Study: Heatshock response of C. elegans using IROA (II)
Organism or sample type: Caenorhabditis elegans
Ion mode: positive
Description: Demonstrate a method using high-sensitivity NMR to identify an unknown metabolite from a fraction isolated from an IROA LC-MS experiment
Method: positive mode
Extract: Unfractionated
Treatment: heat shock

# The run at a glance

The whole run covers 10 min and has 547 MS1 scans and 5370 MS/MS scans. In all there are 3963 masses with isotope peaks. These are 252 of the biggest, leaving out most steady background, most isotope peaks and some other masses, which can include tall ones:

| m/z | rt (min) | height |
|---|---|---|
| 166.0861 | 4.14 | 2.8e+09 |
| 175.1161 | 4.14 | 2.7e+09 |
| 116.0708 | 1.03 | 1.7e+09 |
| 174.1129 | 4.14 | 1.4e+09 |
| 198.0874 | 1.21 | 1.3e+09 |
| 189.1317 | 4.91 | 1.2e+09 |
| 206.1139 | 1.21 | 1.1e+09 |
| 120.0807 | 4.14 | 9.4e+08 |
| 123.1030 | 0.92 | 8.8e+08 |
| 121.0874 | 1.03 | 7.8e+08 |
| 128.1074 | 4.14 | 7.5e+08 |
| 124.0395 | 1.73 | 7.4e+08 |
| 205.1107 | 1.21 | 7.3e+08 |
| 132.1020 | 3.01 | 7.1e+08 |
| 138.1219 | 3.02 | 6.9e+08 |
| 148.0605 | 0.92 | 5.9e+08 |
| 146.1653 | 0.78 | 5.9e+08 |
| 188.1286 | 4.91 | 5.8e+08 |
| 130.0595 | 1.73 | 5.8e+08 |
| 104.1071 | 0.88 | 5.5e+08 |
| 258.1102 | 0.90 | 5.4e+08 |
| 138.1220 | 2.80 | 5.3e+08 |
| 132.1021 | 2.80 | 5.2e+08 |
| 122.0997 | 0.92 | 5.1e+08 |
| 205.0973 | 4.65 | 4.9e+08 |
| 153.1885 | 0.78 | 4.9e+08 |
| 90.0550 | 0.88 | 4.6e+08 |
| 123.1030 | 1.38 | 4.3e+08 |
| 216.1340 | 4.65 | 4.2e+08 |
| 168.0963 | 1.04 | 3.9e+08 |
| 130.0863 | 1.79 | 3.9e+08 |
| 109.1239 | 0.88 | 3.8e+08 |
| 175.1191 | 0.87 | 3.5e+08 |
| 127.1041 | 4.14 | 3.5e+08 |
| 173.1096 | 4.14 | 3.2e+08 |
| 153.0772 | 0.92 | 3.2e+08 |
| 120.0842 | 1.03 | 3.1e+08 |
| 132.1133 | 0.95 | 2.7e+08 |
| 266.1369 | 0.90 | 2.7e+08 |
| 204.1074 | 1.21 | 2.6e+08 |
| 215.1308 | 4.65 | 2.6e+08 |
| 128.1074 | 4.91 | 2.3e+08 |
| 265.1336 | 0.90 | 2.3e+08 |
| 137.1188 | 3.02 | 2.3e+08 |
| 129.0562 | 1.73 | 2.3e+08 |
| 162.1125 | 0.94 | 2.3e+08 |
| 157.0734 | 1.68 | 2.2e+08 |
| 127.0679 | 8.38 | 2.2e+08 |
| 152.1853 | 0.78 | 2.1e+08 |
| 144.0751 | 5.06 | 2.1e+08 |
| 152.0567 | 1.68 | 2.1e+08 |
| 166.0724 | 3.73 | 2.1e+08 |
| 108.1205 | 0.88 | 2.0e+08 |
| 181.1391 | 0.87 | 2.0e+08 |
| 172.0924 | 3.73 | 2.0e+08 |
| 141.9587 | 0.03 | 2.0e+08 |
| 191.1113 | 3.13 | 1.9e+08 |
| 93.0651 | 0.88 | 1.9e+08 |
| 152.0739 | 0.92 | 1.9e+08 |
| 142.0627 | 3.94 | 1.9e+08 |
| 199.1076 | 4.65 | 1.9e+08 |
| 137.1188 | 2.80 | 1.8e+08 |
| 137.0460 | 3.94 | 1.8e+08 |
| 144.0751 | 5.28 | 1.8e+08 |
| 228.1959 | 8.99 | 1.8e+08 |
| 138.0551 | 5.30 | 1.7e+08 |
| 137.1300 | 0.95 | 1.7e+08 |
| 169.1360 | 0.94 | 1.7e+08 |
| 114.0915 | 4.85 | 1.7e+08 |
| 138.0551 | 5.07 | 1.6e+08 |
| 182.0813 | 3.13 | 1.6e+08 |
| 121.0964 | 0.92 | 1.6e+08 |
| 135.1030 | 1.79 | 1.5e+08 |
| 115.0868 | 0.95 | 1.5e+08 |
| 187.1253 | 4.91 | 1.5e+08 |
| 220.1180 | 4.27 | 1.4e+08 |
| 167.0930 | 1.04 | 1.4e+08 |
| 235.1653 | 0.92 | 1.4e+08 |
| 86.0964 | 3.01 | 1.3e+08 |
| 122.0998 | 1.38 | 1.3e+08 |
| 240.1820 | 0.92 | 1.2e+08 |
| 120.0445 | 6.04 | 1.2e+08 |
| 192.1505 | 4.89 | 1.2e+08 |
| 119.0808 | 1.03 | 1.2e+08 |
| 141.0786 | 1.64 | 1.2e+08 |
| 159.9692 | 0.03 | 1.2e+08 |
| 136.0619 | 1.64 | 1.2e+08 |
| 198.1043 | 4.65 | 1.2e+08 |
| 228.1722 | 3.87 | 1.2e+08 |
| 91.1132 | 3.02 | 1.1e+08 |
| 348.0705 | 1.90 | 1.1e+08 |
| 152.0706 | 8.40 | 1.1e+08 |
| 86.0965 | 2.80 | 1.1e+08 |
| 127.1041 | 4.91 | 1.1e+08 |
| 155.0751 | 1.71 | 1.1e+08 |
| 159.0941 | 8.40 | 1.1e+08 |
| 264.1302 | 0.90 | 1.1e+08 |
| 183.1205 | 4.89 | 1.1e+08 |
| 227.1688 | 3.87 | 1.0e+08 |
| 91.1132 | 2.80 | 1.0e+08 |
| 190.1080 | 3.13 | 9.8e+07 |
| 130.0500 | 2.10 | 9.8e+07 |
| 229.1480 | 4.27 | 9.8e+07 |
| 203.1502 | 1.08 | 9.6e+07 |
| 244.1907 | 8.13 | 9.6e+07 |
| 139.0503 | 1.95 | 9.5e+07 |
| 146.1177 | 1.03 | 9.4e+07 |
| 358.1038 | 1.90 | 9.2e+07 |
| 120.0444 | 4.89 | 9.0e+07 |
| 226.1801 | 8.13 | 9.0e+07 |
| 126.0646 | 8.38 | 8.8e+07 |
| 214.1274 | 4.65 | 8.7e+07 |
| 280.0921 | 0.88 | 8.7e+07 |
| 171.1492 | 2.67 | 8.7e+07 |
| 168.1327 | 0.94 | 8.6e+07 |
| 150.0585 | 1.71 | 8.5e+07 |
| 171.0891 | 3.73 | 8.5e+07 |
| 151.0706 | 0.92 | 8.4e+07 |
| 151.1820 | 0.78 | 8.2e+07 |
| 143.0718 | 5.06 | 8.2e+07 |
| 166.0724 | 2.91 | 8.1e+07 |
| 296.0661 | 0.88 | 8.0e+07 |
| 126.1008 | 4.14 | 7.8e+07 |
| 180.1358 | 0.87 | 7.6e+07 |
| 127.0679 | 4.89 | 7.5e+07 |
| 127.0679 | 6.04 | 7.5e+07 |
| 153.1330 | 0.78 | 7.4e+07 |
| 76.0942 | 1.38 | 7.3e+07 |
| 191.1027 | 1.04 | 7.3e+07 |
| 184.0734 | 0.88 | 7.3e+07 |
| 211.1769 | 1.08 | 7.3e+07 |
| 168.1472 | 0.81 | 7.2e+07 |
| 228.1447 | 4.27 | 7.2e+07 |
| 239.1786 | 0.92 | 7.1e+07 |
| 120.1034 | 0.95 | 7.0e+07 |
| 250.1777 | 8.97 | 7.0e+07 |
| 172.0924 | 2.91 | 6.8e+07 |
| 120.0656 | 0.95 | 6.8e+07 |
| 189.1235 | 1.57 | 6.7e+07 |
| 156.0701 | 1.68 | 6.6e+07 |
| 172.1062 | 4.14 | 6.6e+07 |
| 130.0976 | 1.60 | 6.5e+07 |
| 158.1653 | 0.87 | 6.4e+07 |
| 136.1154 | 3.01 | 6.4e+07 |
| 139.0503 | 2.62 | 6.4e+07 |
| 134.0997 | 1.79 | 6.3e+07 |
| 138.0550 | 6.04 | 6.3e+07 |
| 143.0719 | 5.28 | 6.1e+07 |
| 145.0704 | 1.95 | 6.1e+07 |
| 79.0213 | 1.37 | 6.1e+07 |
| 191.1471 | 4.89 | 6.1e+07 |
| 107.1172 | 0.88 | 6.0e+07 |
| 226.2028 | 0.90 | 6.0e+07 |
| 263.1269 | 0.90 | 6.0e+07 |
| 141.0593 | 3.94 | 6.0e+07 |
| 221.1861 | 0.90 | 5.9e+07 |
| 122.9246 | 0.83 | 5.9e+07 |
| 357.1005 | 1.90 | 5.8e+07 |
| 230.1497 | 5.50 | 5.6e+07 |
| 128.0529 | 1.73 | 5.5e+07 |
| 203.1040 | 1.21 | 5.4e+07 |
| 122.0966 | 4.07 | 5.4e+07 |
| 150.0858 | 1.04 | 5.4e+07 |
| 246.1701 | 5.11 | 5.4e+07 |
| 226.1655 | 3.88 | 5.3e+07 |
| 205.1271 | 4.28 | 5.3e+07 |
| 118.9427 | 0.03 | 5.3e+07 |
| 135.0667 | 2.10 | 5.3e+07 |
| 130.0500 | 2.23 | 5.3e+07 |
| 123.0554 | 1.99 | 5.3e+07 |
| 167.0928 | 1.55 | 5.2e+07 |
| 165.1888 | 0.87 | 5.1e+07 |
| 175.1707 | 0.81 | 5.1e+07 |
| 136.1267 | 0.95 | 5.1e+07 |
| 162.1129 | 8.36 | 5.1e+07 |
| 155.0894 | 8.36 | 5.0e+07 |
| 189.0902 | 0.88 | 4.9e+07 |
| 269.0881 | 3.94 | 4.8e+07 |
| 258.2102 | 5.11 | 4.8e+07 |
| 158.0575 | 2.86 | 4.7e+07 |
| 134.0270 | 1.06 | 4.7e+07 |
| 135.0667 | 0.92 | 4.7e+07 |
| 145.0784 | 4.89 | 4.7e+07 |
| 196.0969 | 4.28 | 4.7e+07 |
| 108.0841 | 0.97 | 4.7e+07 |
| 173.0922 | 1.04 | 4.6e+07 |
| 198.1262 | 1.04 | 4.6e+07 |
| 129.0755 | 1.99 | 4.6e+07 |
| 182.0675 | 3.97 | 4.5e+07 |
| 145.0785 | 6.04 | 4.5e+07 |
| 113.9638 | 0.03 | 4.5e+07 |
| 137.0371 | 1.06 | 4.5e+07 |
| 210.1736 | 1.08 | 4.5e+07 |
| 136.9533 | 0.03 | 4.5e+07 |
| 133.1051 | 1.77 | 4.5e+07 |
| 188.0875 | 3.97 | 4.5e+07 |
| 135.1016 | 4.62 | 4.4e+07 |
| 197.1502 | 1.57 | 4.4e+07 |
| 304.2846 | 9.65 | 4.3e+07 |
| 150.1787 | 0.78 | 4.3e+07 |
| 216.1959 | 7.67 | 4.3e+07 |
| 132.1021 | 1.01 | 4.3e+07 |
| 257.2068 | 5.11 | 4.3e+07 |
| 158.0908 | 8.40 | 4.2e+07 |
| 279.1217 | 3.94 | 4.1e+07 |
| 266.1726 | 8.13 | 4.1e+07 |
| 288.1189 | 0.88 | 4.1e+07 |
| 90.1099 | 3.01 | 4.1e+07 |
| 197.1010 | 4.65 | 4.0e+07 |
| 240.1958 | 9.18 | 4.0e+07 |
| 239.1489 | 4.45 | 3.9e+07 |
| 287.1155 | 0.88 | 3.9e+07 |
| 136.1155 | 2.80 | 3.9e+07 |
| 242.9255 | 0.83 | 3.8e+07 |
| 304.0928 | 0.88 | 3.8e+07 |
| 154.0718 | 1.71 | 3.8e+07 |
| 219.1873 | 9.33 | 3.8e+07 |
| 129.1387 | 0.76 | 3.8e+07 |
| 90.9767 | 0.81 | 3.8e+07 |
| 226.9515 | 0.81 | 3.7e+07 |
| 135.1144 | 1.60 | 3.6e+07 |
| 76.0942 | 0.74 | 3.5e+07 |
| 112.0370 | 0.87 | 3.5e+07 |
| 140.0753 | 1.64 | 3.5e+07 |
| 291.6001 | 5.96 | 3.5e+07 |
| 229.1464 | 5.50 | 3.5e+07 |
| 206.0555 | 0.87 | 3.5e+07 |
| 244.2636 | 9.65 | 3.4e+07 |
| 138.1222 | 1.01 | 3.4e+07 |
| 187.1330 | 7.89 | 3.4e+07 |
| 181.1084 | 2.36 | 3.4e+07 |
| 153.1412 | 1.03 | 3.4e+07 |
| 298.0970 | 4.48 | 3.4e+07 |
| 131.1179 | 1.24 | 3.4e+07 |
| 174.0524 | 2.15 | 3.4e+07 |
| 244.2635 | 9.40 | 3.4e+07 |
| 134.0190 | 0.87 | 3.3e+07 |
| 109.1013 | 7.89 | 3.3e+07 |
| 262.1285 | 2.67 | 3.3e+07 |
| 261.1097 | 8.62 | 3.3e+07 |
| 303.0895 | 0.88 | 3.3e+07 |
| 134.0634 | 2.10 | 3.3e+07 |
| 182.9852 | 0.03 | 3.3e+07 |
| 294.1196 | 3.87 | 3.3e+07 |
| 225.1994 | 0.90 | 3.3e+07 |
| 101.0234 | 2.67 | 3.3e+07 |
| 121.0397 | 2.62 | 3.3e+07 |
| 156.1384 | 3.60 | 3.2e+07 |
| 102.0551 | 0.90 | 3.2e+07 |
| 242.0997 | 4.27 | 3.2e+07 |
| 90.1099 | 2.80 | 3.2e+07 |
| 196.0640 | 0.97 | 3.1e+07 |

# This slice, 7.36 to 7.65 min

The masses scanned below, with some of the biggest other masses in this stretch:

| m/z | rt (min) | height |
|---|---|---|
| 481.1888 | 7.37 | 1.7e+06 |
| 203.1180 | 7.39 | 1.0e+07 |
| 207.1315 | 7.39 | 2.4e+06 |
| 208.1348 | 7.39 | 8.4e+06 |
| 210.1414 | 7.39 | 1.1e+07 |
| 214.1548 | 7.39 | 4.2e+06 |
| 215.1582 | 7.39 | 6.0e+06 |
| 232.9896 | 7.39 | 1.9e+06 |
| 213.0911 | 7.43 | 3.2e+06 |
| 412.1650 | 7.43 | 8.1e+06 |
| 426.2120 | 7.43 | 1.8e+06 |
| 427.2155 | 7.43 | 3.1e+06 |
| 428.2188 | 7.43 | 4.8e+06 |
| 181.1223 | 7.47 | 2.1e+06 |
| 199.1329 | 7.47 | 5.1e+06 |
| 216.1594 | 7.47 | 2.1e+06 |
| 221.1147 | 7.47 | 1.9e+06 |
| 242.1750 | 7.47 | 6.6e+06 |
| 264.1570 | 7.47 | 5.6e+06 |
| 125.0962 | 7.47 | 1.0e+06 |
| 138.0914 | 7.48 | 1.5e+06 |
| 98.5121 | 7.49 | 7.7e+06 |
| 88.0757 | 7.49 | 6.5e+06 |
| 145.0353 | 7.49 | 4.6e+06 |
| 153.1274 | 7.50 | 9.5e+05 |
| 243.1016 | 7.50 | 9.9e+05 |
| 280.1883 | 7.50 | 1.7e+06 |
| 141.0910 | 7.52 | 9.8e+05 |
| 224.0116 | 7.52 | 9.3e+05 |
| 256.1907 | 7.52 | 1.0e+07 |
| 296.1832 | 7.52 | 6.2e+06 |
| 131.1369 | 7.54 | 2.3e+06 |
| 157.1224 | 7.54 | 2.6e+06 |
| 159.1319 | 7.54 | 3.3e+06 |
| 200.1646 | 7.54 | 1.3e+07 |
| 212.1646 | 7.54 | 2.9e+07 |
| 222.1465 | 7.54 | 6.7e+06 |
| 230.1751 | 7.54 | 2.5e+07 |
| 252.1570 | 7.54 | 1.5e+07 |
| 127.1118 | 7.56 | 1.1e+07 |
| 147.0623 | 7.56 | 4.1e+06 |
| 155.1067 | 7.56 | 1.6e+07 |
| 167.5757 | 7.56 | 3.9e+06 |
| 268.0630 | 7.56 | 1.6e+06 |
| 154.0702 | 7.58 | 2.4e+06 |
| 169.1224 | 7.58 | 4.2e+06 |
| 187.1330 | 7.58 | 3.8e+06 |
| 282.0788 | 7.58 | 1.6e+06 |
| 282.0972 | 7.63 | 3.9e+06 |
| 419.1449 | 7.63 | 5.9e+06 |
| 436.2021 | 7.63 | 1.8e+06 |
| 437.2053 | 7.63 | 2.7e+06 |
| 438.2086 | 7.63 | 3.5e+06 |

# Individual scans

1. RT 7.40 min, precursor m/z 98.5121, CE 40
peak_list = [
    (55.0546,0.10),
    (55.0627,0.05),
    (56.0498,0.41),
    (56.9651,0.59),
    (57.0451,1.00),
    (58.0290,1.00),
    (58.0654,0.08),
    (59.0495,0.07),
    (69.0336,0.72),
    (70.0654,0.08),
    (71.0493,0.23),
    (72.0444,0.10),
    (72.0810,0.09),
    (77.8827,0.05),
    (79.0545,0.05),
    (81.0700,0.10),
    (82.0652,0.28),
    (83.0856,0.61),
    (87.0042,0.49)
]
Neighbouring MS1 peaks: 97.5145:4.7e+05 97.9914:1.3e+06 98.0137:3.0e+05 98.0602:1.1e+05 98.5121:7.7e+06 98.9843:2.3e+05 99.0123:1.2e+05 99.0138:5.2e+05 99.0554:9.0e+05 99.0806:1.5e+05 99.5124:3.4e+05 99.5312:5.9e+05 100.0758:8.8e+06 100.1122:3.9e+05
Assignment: No formula scored well. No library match.

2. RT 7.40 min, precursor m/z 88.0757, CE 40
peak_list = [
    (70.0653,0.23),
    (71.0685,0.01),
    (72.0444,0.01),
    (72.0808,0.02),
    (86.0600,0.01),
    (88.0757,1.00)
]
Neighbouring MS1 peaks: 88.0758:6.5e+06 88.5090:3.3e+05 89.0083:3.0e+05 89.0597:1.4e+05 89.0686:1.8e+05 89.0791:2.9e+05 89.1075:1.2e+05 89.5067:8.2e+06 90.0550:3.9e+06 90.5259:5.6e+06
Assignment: C4H10NO+; most likely C4H9NO as [M+H]+. No structure assigned.
Fragment ions:
70.0653 C4H8N+ (H2O lost)
88.0757 C4H10NO+ (precursor)
Structure candidates for C4H9NO [M+H]+, most likely first:
Morpholine, C1COCCN1 (0.15)
Dimethylacetamide, CC(=O)N(C)C (0.04)
something else (0.81)

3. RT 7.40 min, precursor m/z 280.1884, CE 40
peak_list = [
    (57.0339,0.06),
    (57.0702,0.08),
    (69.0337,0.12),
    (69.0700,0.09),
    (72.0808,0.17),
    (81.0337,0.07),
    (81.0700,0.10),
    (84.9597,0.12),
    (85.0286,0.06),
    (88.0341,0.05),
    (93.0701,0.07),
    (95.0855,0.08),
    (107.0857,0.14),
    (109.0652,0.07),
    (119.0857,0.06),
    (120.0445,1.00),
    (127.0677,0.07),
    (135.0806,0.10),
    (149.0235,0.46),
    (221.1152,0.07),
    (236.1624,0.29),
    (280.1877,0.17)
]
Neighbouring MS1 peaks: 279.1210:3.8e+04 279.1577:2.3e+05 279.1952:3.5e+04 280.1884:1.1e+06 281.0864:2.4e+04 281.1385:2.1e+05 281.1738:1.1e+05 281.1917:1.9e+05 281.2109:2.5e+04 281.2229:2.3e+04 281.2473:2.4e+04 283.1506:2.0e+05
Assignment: Composition C14H27NNaO3+; not identified further. This ion alone may not settle the call.

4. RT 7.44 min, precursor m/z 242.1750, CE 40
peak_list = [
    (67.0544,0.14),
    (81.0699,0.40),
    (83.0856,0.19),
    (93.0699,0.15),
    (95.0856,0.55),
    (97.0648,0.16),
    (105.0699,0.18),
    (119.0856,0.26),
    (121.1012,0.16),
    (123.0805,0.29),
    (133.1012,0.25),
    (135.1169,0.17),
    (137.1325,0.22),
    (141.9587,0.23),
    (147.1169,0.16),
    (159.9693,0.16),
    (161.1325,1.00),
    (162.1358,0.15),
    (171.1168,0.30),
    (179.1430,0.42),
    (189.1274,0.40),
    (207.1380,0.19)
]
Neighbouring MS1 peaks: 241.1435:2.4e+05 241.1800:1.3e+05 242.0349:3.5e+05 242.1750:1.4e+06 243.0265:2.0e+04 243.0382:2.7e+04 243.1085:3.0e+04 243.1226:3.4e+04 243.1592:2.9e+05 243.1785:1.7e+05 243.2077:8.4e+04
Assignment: Composition C13H24NO3+; not identified further.
Fragment ions:
67.0544 C5H7+
81.0699 C6H9+
83.0856 C6H11+
93.0699 C7H9+
95.0856 C7H11+
97.0648 C6H9O+
105.0699 C8H9+
119.0856 C9H11+
121.1012 C9H13+
123.0805 C8H11O+
133.1012 C10H13+
135.1169 C10H15+
137.1325 C10H17+
147.1169 C11H15+
161.1325 C12H17+
171.1168 C13H15+
179.1430 C12H19O+ (CH5NO2 lost)
189.1274 C13H17O+ (2 H2O + NH3 lost)
207.1380 C13H19O2+ (H2O + NH3 lost)

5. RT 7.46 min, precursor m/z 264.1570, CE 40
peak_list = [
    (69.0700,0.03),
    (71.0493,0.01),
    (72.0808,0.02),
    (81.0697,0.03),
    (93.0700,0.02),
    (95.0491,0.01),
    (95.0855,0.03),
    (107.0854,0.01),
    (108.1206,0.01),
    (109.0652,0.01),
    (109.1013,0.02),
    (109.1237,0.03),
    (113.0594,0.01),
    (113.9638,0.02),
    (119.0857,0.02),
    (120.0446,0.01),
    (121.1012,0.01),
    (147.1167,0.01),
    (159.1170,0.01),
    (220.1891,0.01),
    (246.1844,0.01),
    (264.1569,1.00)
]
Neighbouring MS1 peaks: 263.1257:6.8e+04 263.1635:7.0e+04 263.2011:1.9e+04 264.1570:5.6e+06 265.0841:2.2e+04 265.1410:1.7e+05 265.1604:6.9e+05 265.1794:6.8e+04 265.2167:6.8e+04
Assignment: Composition C13H23NNaO3+; not identified further. This ion alone may not settle the call.
Fragment ions:
69.0700 C5H9+
71.0493 C4H7O+
72.0808 C4H10N+
81.0697 C6H9+
93.0700 C7H9+
95.0491 C6H7O+
95.0855 C7H11+
107.0854 C8H11+
109.0652 C7H9O+
109.1013 C8H13+
113.0594 C6H9O2+
119.0857 C9H11+
120.0446 C7H6NO+
121.1012 C9H13+
147.1167 C11H15+
159.1170 C12H15+
264.1569 C13H23NNaO3+ (precursor)

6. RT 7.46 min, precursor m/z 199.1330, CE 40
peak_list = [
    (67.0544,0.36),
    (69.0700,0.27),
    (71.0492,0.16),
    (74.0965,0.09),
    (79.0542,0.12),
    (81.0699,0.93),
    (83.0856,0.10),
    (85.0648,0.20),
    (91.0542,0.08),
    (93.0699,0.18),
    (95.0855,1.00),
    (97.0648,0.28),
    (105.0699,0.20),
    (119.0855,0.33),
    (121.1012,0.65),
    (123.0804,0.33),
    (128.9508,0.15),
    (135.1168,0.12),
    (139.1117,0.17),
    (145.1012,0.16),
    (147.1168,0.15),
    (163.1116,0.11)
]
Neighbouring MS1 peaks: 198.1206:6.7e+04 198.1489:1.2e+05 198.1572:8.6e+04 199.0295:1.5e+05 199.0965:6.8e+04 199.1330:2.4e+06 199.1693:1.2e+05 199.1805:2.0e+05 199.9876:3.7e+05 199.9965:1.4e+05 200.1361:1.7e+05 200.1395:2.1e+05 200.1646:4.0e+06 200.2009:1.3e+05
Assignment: Composition C11H19O3+; not identified further.
Fragment ions:
67.0544 C5H7+
69.0700 C5H9+
71.0492 C4H7O+
79.0542 C6H7+
81.0699 C6H9+
83.0856 C6H11+
85.0648 C5H9O+
91.0542 C7H7+
93.0699 C7H9+
95.0855 C7H11+
97.0648 C6H9O+
105.0699 C8H9+
119.0855 C9H11+
121.1012 C9H13+ (C2H6O3 lost)
123.0804 C8H11O+ (C3H8O2 lost)
135.1168 C10H15+ (CH2O2 + H2O lost)
139.1117 C9H15O+ (C2H4O2 lost)
145.1012 C11H13+ (3 H2O lost)
163.1116 C11H15O+ (2 H2O lost)

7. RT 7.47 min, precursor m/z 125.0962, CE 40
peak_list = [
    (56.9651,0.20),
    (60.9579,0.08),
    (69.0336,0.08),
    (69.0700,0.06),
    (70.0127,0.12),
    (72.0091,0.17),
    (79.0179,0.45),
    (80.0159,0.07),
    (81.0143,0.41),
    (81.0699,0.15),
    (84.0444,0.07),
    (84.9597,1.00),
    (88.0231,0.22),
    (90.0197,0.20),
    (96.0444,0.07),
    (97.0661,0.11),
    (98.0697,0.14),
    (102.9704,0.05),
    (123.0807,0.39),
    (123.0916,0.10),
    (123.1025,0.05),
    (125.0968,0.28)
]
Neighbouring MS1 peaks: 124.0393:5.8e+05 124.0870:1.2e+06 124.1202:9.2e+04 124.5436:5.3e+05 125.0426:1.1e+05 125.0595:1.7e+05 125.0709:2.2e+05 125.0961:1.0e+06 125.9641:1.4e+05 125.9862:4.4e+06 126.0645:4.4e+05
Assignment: C8H13O+; most likely C8H12O as [M+H]+. No structure assigned. Some main peaks are unassigned, so the spectrum may be mixed. The spectrum may be mixed.

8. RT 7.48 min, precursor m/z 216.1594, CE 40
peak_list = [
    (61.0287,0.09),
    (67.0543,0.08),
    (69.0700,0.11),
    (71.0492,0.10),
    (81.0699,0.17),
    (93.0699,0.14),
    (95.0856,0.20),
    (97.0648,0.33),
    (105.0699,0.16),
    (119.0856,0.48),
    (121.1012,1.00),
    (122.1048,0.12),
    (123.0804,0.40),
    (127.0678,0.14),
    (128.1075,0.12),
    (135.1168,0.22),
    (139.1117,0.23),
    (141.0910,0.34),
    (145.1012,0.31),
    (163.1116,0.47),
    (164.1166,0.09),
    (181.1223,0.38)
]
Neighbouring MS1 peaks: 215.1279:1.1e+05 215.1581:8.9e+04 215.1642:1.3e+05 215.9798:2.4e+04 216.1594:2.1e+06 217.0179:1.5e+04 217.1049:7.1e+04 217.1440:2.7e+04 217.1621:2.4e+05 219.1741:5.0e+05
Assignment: C11H22NO3+; most likely C11H18O3 as [M+NH4]+. No structure assigned.
Fragment ions:
61.0287 C2H5O2+
67.0543 C5H7+
69.0700 C5H9+
71.0492 C4H7O+
81.0699 C6H9+
93.0699 C7H9+
95.0856 C7H11+
97.0648 C6H9O+
105.0699 C8H9+
119.0856 C9H11+
121.1012 C9H13+
123.0804 C8H11O+
135.1168 C10H15+
139.1117 C9H15O+ (C2H7NO2 lost)
141.0910 C8H13O2+ (C3H9NO lost)
145.1012 C11H13+
163.1116 C11H15O+ (2 H2O + NH3 lost)
181.1223 C11H17O2+ (H2O + NH3 lost)

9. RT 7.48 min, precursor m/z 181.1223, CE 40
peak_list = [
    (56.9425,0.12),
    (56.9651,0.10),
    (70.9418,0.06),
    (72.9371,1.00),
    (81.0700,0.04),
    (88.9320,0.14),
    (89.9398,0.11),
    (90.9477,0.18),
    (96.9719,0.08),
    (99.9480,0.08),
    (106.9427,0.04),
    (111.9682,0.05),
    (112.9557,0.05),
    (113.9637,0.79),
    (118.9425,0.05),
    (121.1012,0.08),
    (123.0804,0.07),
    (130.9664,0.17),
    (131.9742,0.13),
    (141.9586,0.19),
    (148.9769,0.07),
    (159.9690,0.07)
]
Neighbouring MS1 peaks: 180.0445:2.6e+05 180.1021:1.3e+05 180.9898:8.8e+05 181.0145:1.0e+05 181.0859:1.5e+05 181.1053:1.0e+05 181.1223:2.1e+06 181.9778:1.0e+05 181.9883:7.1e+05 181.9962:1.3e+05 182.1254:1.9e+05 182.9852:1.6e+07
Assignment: Composition C11H17O2+; not identified further. Possibly formed in the source. Some main peaks are unassigned, so the spectrum may be mixed.

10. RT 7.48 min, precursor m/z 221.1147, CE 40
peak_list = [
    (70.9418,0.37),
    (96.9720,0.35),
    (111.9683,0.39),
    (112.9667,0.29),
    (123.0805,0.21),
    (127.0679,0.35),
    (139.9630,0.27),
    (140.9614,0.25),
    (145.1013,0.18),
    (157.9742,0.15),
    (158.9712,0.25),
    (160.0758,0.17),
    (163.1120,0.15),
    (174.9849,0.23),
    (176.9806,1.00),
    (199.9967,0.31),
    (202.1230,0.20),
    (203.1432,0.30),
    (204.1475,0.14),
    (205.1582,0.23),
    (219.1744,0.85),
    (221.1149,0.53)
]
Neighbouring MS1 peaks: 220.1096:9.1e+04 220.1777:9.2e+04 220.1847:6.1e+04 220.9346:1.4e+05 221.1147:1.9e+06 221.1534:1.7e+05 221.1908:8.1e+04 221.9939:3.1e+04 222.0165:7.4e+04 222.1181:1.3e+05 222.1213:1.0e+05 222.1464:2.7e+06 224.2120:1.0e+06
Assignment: Composition C11H18NaO3+; not identified further. This ion alone may not settle the call. Some main peaks are unassigned, so the spectrum may be mixed.

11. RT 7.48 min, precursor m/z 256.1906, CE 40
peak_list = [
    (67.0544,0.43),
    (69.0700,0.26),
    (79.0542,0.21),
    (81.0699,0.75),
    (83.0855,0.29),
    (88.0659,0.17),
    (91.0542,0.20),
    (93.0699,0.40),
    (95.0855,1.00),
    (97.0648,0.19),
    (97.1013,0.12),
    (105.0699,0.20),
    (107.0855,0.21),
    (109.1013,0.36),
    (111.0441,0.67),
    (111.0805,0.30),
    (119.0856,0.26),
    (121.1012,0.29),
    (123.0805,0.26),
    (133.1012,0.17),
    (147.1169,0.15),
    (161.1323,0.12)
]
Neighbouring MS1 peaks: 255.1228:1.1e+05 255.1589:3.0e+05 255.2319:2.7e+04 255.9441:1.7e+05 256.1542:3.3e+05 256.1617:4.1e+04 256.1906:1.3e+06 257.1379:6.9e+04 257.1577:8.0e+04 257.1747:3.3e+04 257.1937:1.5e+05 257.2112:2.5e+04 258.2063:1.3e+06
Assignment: Tentative composition C14H26NO3+. This spectrum alone may not be enough to confirm it.
Fragment ions:
67.0544 C5H7+
69.0700 C5H9+
79.0542 C6H7+
81.0699 C6H9+
83.0855 C6H11+
91.0542 C7H7+
93.0699 C7H9+
95.0855 C7H11+
97.0648 C6H9O+
97.1013 C7H13+
105.0699 C8H9+
107.0855 C8H11+
109.1013 C8H13+
111.0441 C6H7O2+
111.0805 C7H11O+
119.0856 C9H11+
121.1012 C9H13+
123.0805 C8H11O+
133.1012 C10H13+
147.1169 C11H15+
161.1323 C12H17+

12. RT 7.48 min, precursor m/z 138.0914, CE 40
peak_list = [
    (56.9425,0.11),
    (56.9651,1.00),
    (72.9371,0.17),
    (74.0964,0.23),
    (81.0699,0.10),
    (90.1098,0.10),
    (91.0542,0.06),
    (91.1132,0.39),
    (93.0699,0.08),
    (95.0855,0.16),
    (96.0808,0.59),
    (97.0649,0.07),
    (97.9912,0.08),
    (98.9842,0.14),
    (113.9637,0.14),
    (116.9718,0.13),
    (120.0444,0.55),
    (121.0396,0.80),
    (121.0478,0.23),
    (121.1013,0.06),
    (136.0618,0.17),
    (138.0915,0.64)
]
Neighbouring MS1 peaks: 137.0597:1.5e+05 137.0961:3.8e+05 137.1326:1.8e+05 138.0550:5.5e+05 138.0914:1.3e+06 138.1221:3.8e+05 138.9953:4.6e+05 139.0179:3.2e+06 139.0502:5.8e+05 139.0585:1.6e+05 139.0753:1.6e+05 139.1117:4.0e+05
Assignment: Tentative composition C8H12NO+. Some main peaks are unassigned, so the spectrum may be mixed.

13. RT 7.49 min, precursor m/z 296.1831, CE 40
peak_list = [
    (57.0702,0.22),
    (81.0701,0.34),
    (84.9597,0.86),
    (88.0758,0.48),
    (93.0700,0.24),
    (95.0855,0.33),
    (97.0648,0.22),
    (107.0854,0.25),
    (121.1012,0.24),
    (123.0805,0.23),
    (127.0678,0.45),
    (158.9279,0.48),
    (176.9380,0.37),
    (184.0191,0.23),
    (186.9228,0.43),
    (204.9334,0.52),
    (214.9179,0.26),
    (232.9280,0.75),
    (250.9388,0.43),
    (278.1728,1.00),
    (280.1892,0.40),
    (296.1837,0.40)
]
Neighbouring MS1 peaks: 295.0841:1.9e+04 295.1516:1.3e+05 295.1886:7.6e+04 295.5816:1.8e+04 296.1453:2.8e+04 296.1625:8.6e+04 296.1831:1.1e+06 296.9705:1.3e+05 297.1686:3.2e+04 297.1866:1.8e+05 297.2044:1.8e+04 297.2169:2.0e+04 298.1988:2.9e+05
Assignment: Losses from the precursor: H2O to 278.1728. Small ions: 97.0648 C6H9O+, 95.0855 C7H11+, 93.0700 C7H9+, 88.0758 C4H10NO+, 81.0701 C6H9+, 57.0702 C4H9+. No formula scored well. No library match.

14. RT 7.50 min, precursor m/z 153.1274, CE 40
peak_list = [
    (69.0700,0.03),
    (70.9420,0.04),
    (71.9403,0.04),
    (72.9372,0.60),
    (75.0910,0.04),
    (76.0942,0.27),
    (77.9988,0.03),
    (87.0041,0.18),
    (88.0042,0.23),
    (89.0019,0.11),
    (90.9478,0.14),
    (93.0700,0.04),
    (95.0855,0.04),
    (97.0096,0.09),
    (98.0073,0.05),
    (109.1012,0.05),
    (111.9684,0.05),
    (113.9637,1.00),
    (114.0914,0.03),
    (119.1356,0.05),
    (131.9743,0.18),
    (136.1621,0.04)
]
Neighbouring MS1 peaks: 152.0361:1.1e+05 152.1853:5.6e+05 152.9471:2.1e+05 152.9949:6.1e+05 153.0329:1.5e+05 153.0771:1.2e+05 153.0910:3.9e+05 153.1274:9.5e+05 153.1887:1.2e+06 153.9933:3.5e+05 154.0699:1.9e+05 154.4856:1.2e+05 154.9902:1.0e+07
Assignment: Tentative composition C10H17O+. Some main peaks are unassigned, so the spectrum may be mixed. The spectrum may be mixed.

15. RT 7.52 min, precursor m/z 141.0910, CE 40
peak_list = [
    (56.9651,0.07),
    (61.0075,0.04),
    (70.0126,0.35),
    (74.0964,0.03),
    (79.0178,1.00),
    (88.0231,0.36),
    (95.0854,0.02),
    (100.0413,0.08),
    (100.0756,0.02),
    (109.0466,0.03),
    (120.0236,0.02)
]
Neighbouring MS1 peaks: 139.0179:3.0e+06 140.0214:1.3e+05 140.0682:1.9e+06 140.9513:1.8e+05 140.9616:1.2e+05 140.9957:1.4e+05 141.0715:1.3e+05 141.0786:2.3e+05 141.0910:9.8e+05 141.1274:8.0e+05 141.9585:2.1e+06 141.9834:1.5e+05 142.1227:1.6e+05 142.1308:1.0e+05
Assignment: C8H13O2+; most likely C8H12O2 as [M+H]+. No structure assigned.
Fragment ions:
79.0178 C5H3O+
Structure candidates for C8H12O2 [M+H]+, most likely first:
2E,5-Hexadienyl acetate, C=CCC=CCOC(C)=O (0.13)
something else (0.87)

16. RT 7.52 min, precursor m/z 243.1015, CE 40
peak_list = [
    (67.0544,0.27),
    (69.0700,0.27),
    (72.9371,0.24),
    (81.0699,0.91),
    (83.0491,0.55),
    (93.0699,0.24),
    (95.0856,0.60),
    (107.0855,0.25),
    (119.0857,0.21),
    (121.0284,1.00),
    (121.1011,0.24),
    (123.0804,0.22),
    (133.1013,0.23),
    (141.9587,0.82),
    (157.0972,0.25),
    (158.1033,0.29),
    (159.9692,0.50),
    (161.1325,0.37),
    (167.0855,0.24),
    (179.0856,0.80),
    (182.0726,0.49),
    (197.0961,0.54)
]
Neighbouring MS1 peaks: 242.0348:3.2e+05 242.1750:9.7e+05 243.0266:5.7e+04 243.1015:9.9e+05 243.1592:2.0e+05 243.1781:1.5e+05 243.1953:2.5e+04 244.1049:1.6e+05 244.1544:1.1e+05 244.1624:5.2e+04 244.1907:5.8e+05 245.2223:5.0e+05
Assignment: C15H15O3+; most likely C15H14O3 as [M+H]+. No structure assigned.
Fragment ions:
67.0544 C5H7+
69.0700 C5H9+
81.0699 C6H9+
83.0491 C5H7O+
93.0699 C7H9+
95.0856 C7H11+
107.0855 C8H11+
119.0857 C9H11+
121.0284 C7H5O2+
123.0804 C8H11O+
167.0855 C13H11+ (C2H4O3 lost)
179.0856 C14H11+ (CH2O2 + H2O lost)
182.0726 C13H10O+•
197.0961 C14H13O+ (CH2O2 lost)

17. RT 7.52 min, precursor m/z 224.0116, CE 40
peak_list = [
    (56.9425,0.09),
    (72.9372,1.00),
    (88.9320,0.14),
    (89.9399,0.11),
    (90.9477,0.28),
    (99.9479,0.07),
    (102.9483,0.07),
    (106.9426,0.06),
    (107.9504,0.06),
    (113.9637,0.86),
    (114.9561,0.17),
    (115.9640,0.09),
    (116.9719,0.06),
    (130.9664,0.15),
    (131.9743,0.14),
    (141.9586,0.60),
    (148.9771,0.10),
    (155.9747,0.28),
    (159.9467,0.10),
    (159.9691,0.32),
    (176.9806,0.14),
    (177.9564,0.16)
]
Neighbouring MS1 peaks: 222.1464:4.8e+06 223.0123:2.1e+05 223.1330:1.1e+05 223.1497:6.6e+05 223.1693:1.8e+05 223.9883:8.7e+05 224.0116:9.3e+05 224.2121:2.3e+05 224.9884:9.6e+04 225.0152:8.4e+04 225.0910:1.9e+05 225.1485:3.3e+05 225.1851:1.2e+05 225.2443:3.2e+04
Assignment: Reads as inorganic or metal-containing ion. The spectrum may be mixed.

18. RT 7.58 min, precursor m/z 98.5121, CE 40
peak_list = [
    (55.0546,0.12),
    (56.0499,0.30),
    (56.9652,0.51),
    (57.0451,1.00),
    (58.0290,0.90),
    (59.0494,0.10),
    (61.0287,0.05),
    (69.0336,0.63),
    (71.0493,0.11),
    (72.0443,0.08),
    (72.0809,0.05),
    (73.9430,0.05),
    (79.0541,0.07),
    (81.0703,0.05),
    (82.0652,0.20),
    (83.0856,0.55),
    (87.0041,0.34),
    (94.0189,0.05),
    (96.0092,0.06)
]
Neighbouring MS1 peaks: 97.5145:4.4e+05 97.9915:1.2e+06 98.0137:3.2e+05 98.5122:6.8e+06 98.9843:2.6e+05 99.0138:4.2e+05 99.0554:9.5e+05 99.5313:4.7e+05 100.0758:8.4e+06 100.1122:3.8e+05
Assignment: No formula scored well. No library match.

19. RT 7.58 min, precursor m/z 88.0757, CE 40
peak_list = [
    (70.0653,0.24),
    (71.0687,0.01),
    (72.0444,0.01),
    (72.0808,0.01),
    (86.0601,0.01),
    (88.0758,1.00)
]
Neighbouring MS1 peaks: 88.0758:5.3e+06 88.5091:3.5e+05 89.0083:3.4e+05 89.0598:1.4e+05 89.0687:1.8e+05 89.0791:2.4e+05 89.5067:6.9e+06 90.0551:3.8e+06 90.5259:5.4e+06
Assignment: Composition C4H10NO+; not identified further.
Fragment ions:
70.0653 C4H8N+ (H2O lost)
88.0758 C4H10NO+ (precursor)

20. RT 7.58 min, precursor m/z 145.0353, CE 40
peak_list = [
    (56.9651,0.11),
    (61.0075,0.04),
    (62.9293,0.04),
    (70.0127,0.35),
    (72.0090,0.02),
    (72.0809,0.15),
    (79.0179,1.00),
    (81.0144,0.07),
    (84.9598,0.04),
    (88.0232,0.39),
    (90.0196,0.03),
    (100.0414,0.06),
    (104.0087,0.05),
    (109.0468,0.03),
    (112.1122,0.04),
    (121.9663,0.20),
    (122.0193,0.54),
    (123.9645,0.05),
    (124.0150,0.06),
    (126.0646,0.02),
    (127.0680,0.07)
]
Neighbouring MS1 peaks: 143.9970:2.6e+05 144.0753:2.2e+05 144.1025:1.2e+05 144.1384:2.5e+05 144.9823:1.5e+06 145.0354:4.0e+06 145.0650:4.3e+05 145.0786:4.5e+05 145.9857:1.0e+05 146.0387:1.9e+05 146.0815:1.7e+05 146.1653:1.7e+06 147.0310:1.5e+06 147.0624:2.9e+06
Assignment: Small ions: 79.0179 C5H3O+. No formula scored well. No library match.

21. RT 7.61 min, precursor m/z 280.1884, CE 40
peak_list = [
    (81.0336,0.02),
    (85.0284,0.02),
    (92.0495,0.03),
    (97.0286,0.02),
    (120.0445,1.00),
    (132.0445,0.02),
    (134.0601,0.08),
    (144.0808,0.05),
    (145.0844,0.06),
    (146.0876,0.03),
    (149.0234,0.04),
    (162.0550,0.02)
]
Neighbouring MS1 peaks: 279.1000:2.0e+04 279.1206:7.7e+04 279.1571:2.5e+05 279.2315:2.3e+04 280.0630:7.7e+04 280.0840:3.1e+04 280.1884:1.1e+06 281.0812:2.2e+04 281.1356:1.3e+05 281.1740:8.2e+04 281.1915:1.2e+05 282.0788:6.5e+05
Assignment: Ranked ion formulas (unconfirmed): C14H27NNaO3+ 0.23. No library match.

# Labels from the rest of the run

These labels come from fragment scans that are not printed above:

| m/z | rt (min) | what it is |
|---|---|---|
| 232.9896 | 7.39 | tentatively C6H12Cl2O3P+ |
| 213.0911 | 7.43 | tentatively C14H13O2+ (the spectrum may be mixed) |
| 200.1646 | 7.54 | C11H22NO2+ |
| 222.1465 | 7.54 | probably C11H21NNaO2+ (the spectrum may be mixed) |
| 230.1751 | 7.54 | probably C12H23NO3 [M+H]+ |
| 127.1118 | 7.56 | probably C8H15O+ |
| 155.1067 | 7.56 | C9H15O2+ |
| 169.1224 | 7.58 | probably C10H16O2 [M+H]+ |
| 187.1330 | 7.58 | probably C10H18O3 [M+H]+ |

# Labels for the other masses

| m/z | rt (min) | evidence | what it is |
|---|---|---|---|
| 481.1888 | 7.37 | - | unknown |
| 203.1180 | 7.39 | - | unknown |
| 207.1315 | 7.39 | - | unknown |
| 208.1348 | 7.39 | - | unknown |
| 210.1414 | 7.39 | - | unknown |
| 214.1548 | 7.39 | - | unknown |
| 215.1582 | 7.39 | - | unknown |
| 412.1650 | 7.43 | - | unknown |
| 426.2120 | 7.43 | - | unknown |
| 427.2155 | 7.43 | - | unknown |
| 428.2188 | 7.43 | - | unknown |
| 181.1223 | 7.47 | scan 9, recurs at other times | probably C11H17O2+ (the spectrum may be mixed) (perhaps background, or a peak's tail) |
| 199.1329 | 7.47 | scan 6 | C11H19O3+ |
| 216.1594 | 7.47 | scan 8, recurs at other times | probably C11H18O3 [M+NH4]+ (perhaps background, or a peak's tail) |
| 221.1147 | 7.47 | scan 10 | probably C11H18NaO3+ (the spectrum may be mixed) |
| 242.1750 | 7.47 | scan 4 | C13H24NO3+ |
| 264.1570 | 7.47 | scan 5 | probably C13H23NNaO3+ |
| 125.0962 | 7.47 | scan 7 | probably C8H12O [M+H]+ (the spectrum may be mixed) |
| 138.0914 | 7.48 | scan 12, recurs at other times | tentatively C8H12NO+ (the spectrum may be mixed) (perhaps background, or a peak's tail) |
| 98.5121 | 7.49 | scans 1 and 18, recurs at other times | unknown (perhaps background, or a peak's tail) |
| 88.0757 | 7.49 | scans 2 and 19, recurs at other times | probably C4H9NO [M+H]+ (perhaps background, or a peak's tail) |
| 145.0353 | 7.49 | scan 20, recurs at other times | unknown (perhaps background, or a peak's tail) |
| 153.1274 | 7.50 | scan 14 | tentatively C10H17O+ (the spectrum may be mixed) |
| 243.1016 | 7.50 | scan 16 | probably C15H14O3 [M+H]+ |
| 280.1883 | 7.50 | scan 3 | probably C14H27NNaO3+ |
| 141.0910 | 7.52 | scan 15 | probably C8H12O2 [M+H]+ |
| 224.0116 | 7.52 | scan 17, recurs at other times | probably an inorganic or metal-containing ion (perhaps background, or a peak's tail) |
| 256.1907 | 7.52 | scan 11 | tentatively C14H26NO3+ |
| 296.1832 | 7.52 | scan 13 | unknown |
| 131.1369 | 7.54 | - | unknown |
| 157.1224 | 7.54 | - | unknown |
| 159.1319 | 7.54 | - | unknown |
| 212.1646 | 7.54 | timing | probably [M+H-H2O]+ of the molecule that gives 230.1751 (C12H23NO3) |
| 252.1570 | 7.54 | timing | probably [M+Na]+ of the molecule that gives 230.1751 (C12H23NO3) |
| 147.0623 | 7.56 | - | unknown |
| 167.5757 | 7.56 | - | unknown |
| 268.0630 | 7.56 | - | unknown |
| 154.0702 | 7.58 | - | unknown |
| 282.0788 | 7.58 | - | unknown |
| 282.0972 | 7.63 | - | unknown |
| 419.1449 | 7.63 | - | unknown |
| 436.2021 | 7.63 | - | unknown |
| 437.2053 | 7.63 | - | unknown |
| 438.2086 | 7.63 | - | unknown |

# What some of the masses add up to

- At 7.54 min, 3 masses probably come from one molecule, C12H23NO3: 230.1751 [M+H]+, 252.1570 [M+Na]+ and 212.1646 [M+H-H2O]+.